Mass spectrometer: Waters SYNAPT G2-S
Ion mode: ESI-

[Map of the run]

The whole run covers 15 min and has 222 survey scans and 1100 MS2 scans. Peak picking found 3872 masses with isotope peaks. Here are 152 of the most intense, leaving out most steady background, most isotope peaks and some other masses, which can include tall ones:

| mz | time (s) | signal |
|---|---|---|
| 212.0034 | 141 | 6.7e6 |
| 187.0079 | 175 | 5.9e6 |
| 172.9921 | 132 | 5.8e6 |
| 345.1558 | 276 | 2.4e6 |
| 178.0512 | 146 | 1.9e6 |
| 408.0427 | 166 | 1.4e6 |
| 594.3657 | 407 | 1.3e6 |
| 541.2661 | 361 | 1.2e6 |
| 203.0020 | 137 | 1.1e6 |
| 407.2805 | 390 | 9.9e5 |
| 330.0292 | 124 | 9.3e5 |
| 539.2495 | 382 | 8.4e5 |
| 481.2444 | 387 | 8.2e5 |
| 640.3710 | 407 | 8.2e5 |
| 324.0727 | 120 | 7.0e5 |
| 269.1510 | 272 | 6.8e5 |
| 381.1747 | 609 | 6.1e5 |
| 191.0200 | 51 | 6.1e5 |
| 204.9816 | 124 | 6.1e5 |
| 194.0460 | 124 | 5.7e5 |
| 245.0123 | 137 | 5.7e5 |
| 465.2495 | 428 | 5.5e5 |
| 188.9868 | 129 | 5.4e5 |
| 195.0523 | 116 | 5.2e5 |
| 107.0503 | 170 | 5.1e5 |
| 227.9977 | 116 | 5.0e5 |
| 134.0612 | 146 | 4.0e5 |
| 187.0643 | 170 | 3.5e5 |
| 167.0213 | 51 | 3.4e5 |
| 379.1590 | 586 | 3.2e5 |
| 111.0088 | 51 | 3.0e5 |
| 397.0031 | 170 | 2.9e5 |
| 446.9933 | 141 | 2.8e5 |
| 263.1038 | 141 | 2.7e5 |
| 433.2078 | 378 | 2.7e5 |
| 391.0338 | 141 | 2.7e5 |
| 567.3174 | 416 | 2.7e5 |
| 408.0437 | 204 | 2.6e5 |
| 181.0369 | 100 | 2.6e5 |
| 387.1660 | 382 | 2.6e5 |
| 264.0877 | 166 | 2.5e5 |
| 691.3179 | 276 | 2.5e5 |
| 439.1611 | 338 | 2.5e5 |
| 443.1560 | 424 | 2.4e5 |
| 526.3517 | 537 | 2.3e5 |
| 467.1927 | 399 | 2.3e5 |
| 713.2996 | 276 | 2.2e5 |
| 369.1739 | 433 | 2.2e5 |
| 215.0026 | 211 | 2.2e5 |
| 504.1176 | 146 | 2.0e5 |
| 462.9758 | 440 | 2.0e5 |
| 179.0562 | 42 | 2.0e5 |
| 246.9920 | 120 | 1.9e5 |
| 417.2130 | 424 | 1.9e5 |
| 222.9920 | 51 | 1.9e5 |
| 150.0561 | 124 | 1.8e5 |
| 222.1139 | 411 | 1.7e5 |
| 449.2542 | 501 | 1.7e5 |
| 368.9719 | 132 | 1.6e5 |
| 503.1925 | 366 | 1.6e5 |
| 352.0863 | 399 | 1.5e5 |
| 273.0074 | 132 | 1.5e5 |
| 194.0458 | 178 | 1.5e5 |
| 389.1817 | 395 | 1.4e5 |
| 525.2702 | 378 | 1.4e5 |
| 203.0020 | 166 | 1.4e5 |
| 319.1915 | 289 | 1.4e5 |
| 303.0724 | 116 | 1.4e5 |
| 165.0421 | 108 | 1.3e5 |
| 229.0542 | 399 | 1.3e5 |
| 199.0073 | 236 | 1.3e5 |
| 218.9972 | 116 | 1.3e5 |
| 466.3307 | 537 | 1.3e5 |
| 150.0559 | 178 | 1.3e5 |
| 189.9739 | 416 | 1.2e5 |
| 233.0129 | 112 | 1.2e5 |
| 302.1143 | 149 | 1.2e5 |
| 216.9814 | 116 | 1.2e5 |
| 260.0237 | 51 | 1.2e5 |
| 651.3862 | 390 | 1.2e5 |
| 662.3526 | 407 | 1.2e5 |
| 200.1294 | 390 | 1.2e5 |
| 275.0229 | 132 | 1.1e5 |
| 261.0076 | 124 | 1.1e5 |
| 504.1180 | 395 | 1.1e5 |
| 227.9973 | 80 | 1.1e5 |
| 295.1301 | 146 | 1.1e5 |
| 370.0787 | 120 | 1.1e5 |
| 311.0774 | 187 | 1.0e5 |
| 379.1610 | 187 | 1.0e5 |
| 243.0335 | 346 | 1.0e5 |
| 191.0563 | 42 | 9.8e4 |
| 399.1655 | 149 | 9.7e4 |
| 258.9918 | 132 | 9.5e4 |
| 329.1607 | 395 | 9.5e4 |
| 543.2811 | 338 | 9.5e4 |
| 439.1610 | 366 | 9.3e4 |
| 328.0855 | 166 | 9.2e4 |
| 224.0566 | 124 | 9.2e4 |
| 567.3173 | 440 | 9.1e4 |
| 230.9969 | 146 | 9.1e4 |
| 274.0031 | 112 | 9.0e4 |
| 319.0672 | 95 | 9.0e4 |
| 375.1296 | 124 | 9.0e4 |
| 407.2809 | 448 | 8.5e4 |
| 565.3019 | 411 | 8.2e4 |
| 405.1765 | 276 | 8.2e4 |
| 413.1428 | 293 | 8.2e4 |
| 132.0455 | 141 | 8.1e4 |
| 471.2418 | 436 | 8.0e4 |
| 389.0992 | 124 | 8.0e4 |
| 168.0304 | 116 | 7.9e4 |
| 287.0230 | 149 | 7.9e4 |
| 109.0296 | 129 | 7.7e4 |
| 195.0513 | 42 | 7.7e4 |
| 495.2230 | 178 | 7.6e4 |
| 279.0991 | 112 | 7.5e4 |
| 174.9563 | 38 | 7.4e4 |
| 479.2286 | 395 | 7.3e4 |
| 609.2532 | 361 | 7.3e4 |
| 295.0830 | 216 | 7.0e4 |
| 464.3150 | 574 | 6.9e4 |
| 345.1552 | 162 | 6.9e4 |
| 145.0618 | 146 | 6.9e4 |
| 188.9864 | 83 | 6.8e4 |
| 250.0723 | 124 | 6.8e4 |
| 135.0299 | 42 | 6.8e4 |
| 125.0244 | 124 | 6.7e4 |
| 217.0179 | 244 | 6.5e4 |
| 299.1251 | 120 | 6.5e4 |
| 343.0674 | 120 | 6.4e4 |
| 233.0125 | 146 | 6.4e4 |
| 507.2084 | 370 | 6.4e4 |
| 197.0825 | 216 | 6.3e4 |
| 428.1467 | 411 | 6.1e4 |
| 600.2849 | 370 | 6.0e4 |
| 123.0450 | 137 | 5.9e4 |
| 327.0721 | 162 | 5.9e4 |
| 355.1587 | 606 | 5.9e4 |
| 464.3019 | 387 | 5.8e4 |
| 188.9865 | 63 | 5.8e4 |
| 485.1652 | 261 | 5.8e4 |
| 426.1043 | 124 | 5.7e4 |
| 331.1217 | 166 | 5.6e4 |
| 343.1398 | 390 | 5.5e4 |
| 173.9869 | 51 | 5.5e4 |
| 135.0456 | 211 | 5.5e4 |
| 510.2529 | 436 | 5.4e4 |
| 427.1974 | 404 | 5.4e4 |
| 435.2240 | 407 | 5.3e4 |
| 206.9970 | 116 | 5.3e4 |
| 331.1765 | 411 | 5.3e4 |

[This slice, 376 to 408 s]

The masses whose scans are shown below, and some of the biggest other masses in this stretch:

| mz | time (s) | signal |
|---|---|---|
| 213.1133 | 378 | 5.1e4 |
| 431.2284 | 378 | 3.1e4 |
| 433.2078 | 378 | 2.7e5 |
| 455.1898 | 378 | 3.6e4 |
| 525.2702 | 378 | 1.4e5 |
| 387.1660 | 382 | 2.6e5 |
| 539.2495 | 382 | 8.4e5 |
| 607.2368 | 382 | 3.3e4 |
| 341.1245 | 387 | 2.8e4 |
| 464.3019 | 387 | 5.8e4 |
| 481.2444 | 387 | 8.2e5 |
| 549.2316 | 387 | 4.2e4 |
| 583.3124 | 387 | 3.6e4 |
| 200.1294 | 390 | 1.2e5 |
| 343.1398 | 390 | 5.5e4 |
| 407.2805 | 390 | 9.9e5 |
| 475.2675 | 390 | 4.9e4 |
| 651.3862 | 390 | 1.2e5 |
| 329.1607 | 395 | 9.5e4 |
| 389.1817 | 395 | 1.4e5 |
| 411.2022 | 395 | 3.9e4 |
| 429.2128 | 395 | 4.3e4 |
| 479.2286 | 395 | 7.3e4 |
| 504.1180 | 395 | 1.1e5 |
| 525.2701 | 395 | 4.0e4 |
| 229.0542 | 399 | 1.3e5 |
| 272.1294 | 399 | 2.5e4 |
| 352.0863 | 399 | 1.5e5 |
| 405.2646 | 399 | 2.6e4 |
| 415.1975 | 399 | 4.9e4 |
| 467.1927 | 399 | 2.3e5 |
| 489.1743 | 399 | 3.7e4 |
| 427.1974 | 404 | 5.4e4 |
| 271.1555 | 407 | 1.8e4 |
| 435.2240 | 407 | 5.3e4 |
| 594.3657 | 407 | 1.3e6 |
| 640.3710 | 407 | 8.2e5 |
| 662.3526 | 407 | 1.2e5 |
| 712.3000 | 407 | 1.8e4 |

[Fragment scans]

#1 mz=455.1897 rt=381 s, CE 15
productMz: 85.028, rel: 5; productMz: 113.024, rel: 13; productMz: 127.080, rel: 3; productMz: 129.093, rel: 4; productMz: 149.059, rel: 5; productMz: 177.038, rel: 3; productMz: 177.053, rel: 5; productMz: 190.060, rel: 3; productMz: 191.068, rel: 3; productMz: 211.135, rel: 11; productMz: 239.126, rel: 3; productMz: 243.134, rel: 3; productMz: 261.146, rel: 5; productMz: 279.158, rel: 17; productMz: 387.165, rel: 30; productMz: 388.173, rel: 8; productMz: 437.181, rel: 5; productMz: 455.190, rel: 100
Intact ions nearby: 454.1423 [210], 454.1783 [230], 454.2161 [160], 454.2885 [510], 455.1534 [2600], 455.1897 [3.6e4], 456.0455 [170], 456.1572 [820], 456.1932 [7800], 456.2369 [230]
Likely formula C20H34O10 ([M+Na-2H]-, ion C20H32NaO10-). This ion alone may not settle the call.
Fragment ions: 85.028 = C2H6NaO2- | 113.024 = C5H5O3- | 129.093 = C7H13O2- | 149.059 = C7H10NaO2- | 177.038 = C4H10NaO6- | 177.053 = C8H10NaO3- | 191.068 = C9H12NaO3- | 211.135 = C12H19O3- | 239.126 = C11H20NaO4- | 261.146 = C14H22NaO3- (C6H10O7 lost) | 279.158 = C14H24NaO4- (C6H8O6 lost) | 437.181 = C20H30NaO9- (H2O lost) | 455.190 = precursor

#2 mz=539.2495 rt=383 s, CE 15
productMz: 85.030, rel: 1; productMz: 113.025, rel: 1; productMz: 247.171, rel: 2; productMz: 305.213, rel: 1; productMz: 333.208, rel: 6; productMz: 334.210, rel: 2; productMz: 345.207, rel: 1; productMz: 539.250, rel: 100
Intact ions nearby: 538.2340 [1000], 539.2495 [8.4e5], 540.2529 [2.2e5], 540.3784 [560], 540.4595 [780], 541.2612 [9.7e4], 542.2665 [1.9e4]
Tentative composition C27H39O11-. This ion alone may not settle the call.
Fragment ions: 85.030 = C4H5O2- | 113.025 = C5H5O3- | 247.171 = C16H23O2- | 305.213 = C19H29O3- | 333.208 = C20H29O4- | 345.207 = C21H29O4- (C6H10O7 lost) | 539.250 = precursor

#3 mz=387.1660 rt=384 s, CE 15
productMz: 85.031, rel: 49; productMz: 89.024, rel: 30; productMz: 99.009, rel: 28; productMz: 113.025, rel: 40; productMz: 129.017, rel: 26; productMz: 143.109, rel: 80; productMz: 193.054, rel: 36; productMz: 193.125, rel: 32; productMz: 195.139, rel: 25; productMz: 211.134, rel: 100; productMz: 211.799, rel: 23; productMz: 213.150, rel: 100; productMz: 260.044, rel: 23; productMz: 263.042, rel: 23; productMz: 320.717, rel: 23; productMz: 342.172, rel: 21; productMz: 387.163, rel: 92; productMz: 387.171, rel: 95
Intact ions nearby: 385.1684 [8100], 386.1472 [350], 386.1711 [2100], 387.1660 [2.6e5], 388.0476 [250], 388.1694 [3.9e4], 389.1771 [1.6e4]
Tentative composition C18H27O9-.
Fragment ions: 85.031 = C4H5O2- | 89.024 = C3H5O3- | 99.009 = C4H3O3- | 113.025 = C5H5O3- | 143.109 = C8H15O2- | 193.125 = C12H17O2- (C6H10O7 lost) | 195.139 = C12H19O2- (C6H8O7 lost) | 211.134 = C12H19O3- (C6H8O6 lost) | 213.150 = C12H21O3- (C6H6O6 lost) | 263.042 = C9H11O9- (C9H16 lost) | 387.163 = precursor

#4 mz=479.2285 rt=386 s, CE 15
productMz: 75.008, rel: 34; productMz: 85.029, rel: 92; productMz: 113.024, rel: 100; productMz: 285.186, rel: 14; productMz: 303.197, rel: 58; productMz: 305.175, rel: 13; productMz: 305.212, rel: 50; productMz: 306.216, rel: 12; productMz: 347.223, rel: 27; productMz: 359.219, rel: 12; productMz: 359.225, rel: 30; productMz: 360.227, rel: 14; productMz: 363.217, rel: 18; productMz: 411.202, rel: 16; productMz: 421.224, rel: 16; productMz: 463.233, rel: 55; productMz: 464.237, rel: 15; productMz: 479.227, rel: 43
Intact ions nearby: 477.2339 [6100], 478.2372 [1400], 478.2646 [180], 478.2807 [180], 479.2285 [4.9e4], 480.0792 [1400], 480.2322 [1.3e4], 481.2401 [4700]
Likely formula C25H36O9 ([M-H]-, ion C25H35O9-).
Fragment ions: 75.008 = C2H3O3- | 85.029 = C4H5O2- | 113.024 = C5H5O3- | 285.186 = C19H25O2- (C6H10O7 lost) | 303.197 = C19H27O3- (C6H8O6 lost) | 305.175 = C18H25O4- (C7H10O5 lost) | 305.212 = C19H29O3- (C6H6O6 lost) | 347.223 = C21H31O4- (C4H4O5 lost) | 359.225 = C22H31O4- (C3H4O5 lost) | 363.217 = C21H31O5- (C4H4O4 lost) | 411.202 = C21H31O8- (C4H4O lost) | 421.224 = C23H33O7- (C2H2O2 lost) | 479.227 = precursor

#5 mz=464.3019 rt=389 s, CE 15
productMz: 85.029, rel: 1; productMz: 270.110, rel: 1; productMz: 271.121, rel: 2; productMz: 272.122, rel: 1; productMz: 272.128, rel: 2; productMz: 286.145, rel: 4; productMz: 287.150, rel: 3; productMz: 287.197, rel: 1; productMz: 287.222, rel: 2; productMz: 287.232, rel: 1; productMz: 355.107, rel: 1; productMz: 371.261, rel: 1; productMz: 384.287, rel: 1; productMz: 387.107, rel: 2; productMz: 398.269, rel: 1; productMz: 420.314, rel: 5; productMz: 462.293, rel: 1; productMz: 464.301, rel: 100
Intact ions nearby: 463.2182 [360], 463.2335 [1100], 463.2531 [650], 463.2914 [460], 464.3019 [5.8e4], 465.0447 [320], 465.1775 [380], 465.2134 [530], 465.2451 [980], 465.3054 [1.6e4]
Likely formula C26H43NO6 ([M-H]-, ion C26H42NO6-). This scan alone may not settle the call.
Possible structures for C26H43NO6 [M-H]- (probability): CC(CCC(=O)NCC(=O)O)C1CCC2C3CC(O)C4CC(O)CCC4(C)C3CC(O)C12C (7%) | CC12CCC3C(CCC4CCC(O)C(O)C43C)C1CCC2C(CO)CCC(=O)NCC(=O)O (3%) | CC(CCC(=O)NCC(=O)O)C1CCC2C3CC(O)C4(O)CC(O)CCC4(C)C3CCC12C (3%) | not listed (87%)
Fragment ions: 85.029 = C4H5O2- | 271.121 = C13H19O6- (C13H23N lost) | 287.150 = C14H23O6- (C12H19N lost) | 287.222 = C16H31O4- (C10H11NO2 lost) | 371.261 = C24H35O3- (C2H7NO3 lost) | 398.269 = C25H36NO3- | 420.314 = C25H42NO4- (CO2 lost) | 464.301 = precursor

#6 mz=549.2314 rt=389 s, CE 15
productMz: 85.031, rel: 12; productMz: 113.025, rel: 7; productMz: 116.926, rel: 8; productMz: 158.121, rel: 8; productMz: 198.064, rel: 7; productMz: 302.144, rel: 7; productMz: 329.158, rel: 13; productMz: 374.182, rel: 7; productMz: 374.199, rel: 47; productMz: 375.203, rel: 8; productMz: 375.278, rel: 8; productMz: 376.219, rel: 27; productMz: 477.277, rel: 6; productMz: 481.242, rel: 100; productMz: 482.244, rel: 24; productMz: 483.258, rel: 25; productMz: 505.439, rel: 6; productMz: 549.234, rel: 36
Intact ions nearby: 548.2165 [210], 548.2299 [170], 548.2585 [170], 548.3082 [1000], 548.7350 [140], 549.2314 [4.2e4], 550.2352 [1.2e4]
Tentative composition C26H38NaO11-. This ion alone may not settle the call.
Fragment ions: 85.031 = C4H5O2- | 113.025 = C5H5O3- | 549.234 = precursor

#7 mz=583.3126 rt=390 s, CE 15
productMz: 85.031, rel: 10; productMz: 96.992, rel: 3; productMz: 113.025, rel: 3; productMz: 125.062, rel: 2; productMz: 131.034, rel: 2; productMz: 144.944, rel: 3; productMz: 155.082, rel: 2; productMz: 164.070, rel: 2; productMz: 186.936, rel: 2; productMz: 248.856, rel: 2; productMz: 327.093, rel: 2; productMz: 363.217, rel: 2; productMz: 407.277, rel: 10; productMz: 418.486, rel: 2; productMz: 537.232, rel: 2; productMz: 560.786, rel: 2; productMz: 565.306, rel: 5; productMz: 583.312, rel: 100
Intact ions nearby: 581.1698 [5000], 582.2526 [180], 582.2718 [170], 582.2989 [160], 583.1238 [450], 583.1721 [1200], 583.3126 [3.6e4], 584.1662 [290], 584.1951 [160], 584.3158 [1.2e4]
Precursor loses H2O to 565.306.

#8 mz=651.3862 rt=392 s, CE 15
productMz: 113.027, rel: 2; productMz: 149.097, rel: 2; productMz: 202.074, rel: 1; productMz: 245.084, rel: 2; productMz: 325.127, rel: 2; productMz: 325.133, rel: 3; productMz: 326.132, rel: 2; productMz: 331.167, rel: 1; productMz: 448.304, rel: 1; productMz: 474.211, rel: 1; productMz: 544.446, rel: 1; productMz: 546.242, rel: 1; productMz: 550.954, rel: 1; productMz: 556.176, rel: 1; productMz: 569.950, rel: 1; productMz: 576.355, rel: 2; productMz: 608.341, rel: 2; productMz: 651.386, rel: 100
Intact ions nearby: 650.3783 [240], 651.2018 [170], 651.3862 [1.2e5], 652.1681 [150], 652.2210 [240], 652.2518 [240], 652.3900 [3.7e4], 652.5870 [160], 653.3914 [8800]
Precursor loses C2H5NO2 to 576.355, C8H13NO5 to 448.304.

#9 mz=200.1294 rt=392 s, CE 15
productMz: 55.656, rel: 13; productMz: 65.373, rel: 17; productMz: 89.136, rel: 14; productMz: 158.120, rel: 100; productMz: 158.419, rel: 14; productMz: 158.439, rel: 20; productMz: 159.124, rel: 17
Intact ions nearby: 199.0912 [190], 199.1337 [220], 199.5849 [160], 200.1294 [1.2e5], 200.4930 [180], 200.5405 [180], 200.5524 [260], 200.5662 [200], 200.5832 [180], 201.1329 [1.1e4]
Likely formula C10H19NO3 ([M-H]-, ion C10H18NO3-).
Possible structures for C10H19NO3 [M-H]- (probability): N-Acetylaminooctanoic acid, CCCCCCC(NC(C)=O)C(=O)O (15%) | 2-acetamido-6-methylheptanoic acid, CC(=O)NC(CCCC(C)C)C(=O)O (3%) | not listed (82%)
Fragment ions: 158.120 = C8H16NO2- (C2H2O lost)

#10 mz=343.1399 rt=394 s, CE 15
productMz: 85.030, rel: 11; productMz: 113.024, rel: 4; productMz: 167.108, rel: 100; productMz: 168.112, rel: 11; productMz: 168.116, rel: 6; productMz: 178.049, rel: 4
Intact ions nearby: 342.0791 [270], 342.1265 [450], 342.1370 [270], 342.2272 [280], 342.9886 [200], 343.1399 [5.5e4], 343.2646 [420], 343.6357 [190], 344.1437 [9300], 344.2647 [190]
Likely formula C16H24O8 ([M-H]-, ion C16H23O8-). This scan alone may not settle the call.
Fragment ions: 85.030 = C4H5O2- | 167.108 = C10H15O2- (C6H8O6 lost)

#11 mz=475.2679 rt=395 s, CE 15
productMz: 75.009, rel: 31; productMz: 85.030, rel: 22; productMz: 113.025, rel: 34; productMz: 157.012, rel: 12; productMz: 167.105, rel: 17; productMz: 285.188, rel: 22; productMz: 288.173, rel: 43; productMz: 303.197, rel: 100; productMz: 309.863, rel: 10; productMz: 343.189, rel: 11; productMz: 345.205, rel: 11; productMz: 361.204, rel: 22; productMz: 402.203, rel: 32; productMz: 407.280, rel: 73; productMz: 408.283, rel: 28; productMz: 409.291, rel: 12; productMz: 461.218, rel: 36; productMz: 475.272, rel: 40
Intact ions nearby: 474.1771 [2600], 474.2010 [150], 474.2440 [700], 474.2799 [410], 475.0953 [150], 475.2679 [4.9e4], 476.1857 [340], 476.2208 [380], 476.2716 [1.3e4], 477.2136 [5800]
Tentative composition C25H40NaO7-. This ion alone may not settle the call.
Fragment ions: 75.009 = C2H3O3- | 85.030 = C4H5O2- | 113.025 = C5H5O3- | 157.012 = C4H6NaO5- | 167.105 = C8H16NaO2- | 285.188 = C19H25O2- | 303.197 = C19H27O3- (C6H13NaO4 lost) | 343.189 = C19H28NaO4- (C6H12O3 lost) | 361.204 = C21H29O5- | 475.272 = precursor

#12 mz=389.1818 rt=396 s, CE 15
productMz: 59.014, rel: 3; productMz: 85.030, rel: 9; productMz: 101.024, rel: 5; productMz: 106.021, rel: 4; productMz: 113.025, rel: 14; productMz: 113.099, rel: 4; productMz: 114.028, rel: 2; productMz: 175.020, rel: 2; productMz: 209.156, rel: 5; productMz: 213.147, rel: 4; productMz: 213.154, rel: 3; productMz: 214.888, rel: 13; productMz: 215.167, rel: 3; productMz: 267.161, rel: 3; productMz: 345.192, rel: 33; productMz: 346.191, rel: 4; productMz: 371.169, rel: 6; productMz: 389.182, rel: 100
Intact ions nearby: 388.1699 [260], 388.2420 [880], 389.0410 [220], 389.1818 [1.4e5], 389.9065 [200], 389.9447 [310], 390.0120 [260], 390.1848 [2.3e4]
Likely formula C16H26O7 ([M+CH3COO]-, ion C18H29O9-). This ion alone may not settle the call.
Fragment ions: 59.014 = C2H3O2- | 85.030 = C4H5O2- | 101.024 = C4H5O3- | 113.025 = C5H5O3- | 209.156 = C13H21O2- (C5H8O7 lost) | 215.167 = C12H23O3- (C6H6O6 lost) | 267.161 = C15H23O4- (C3H6O5 lost) | 345.192 = C17H29O7- (CO2 lost) | 371.169 = C18H27O8- (H2O lost) | 389.182 = precursor

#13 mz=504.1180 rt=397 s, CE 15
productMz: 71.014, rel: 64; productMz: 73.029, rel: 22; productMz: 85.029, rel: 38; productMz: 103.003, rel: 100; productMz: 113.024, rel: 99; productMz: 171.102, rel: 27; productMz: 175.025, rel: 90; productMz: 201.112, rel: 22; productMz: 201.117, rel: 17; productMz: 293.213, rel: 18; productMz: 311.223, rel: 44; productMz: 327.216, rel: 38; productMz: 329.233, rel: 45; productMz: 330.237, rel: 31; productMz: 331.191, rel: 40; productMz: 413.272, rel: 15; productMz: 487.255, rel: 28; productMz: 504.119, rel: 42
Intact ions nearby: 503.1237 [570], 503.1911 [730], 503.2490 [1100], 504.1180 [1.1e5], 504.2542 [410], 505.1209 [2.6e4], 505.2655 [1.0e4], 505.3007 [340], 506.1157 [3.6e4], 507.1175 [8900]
Unknown.

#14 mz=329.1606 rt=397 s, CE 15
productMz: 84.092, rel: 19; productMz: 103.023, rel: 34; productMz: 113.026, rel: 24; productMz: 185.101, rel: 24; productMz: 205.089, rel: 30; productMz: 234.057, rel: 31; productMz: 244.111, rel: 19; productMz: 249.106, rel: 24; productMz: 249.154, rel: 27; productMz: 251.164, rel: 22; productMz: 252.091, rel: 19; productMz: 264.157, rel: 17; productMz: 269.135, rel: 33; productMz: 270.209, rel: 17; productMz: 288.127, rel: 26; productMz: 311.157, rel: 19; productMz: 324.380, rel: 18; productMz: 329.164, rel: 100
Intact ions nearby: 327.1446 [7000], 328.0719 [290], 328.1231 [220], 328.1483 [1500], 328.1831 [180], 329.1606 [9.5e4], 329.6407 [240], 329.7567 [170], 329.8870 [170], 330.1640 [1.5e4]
Comes out with scan 12, and together they fit one molecule, C16H26O7, as [M+CH3COO]- there and [M-H]- here. So this ion is probably C16H25O7-.

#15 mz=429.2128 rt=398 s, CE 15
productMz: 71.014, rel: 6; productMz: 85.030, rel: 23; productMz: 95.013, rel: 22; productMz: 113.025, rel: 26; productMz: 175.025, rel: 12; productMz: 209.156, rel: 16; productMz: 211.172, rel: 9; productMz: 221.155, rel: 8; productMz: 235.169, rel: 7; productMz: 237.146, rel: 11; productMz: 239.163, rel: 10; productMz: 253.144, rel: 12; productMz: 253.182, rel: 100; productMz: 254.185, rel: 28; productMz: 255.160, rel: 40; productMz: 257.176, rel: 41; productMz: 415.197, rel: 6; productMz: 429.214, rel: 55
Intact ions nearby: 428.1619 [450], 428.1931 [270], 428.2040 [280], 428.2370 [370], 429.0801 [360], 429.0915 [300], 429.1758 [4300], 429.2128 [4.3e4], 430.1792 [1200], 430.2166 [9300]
Tentative composition C21H33O9-.
Fragment ions: 71.014 = C3H3O2- | 85.030 = C4H5O2- | 95.013 = C5H3O2- | 113.025 = C5H5O3- | 175.025 = C6H7O6- | 209.156 = C13H21O2- | 211.172 = C13H23O2- | 221.155 = C14H21O2- | 235.169 = C15H23O2- (C6H10O7 lost) | 253.144 = C14H21O4- (C7H12O5 lost) | 253.182 = C15H25O3- (C6H8O6 lost) | 255.160 = C14H23O4- (C7H10O5 lost) | 257.176 = C14H25O4- (C7H8O5 lost) | 415.197 = C20H31O9- (CH2 lost) | 429.214 = precursor

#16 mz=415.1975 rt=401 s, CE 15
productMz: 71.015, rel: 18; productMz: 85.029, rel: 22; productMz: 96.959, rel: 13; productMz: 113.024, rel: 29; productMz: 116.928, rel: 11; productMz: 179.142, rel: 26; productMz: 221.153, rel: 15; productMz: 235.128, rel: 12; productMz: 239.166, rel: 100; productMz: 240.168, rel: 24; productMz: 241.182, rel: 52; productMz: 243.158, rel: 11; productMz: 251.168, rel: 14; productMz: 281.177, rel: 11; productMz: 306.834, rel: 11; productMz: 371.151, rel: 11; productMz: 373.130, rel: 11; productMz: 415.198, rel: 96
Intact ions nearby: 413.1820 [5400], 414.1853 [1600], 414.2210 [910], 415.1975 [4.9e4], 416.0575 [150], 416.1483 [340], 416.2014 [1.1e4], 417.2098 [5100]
Tentative composition C20H31O9-.
Fragment ions: 85.029 = C4H5O2- | 113.024 = C5H5O3- | 239.166 = C14H23O3- (C6H8O6 lost) | 241.182 = C14H25O3- (C6H6O6 lost) | 281.177 = C16H25O4- (C4H6O5 lost) | 415.198 = precursor

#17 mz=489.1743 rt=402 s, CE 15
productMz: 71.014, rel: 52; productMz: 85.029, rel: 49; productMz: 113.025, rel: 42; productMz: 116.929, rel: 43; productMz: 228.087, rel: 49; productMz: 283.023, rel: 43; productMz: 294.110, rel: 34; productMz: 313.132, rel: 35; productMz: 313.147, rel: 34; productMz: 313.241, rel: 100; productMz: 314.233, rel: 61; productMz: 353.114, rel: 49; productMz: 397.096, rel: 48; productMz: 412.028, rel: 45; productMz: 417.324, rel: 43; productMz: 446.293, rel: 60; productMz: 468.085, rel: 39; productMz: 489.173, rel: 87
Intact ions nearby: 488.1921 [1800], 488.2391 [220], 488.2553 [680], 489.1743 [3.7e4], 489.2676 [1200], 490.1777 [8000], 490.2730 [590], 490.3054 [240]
Composition C23H30NaO10-; not identified further. This ion alone may not settle the call.

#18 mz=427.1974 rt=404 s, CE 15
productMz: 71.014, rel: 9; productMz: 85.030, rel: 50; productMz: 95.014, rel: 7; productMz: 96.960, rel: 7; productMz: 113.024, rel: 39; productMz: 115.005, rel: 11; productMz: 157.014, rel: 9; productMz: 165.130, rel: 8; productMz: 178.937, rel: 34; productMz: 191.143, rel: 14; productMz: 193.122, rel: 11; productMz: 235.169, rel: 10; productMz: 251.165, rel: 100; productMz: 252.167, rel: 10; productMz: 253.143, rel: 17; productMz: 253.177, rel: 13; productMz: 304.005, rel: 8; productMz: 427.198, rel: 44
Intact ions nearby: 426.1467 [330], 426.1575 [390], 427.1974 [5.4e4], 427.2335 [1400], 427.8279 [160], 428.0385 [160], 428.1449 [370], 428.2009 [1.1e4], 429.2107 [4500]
Tentative composition C21H31O9-.
Fragment ions: 71.014 = C3H3O2- | 85.030 = C4H5O2- | 95.014 = C5H3O2- | 113.024 = C5H5O3- | 115.005 = C4H3O4- | 157.014 = C6H5O5- | 165.130 = C11H17O- | 191.143 = C13H19O- | 235.169 = C15H23O2- (C6H8O7 lost) | 251.165 = C15H23O3- (C6H8O6 lost) | 253.143 = C14H21O4- (C7H10O5 lost) | 427.198 = precursor

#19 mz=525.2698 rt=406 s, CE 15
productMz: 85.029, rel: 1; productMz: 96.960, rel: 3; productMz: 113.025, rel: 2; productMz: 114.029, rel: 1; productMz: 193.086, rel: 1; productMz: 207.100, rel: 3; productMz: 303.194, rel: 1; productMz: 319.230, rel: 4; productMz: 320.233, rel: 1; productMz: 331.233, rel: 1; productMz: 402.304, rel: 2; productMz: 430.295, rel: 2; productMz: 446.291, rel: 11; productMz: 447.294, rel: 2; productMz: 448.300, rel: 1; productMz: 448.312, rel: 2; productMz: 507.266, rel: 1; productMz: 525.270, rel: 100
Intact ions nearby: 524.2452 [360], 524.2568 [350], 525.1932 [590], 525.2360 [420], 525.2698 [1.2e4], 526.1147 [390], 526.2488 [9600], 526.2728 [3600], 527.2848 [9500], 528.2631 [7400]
Tentative composition C27H41O10-. This scan alone may not settle the call.

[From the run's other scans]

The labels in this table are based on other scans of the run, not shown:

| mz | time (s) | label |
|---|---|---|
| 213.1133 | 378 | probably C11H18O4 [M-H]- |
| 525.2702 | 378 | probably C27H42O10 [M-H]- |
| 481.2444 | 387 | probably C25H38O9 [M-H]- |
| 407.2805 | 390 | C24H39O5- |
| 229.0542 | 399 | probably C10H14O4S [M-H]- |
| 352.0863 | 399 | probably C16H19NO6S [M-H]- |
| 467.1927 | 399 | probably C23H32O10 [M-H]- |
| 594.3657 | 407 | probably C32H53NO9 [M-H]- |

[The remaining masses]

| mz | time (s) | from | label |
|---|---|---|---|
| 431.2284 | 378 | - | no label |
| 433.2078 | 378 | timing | probably [M-H]- of the molecule that gives 455.1898 (C20H34O10) |
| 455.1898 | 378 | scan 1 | probably C20H34O10 [M+Na-2H]- |
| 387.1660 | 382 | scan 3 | tentatively C18H27O9- |
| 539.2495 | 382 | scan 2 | tentatively C27H39O11- |
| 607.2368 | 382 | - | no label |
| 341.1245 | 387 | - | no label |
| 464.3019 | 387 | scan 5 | probably C26H43NO6 [M-H]- |
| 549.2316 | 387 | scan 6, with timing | probably [M-H+HCOONa]- of the molecule that gives 481.2444 (C25H38O9) |
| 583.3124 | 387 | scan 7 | no label |
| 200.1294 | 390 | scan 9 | probably C10H19NO3 [M-H]- |
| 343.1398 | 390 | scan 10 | probably C16H24O8 [M-H]- |
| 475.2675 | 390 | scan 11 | tentatively C25H40NaO7- |
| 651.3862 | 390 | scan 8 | no label |
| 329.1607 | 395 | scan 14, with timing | probably [M-H]- of the molecule that gives 389.1817 (C16H26O7) |
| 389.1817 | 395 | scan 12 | probably C16H26O7 [M+CH3COO]- |
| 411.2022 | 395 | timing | probably an in-source fragment of the molecule that gives 479.2286 (C25H36O9) |
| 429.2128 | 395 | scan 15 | tentatively C21H33O9- |
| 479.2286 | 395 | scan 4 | probably C25H36O9 [M-H]- |
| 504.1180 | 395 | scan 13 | no label |
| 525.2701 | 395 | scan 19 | tentatively C27H41O10- |
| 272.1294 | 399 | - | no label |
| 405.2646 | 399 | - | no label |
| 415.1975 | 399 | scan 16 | tentatively C20H31O9- |
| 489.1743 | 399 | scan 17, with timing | probably [M+Na-2H]- of the molecule that gives 467.1927 (C23H32O10) |
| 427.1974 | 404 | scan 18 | tentatively C21H31O9- |
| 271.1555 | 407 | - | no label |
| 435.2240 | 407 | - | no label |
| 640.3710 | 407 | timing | probably [M+HCOO]- of the molecule that gives 594.3657 (C32H53NO9) |
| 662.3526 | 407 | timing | probably [M-H+HCOONa]- of the molecule that gives 594.3657 (C32H53NO9) |
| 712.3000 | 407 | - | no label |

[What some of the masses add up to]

- At 378 s, 2 masses probably come from one molecule, C20H34O10: 455.1898 [M+Na-2H]- and 433.2078 [M-H]-.
- At 387 s, 2 masses probably come from one molecule, C25H38O9: 481.2444 [M-H]- and 549.2316 [M-H+HCOONa]-.
- At 395 s, 2 masses probably come from one molecule, C16H26O7: 389.1817 [M+CH3COO]- and 329.1607 [M-H]-.
- At 395 s, 2 masses probably come from one molecule, C25H36O9: 479.2286 [M-H]- and 411.2022 fragment.
- At 399 s, 2 masses probably come from one molecule, C23H32O10: 467.1927 [M-H]- and 489.1743 [M+Na-2H]-.
- At 407 s, 3 masses probably come from one molecule, C32H53NO9: 594.3657 [M-H]-, 640.3710 [M+HCOO]- and 662.3526 [M-H+HCOONa]-.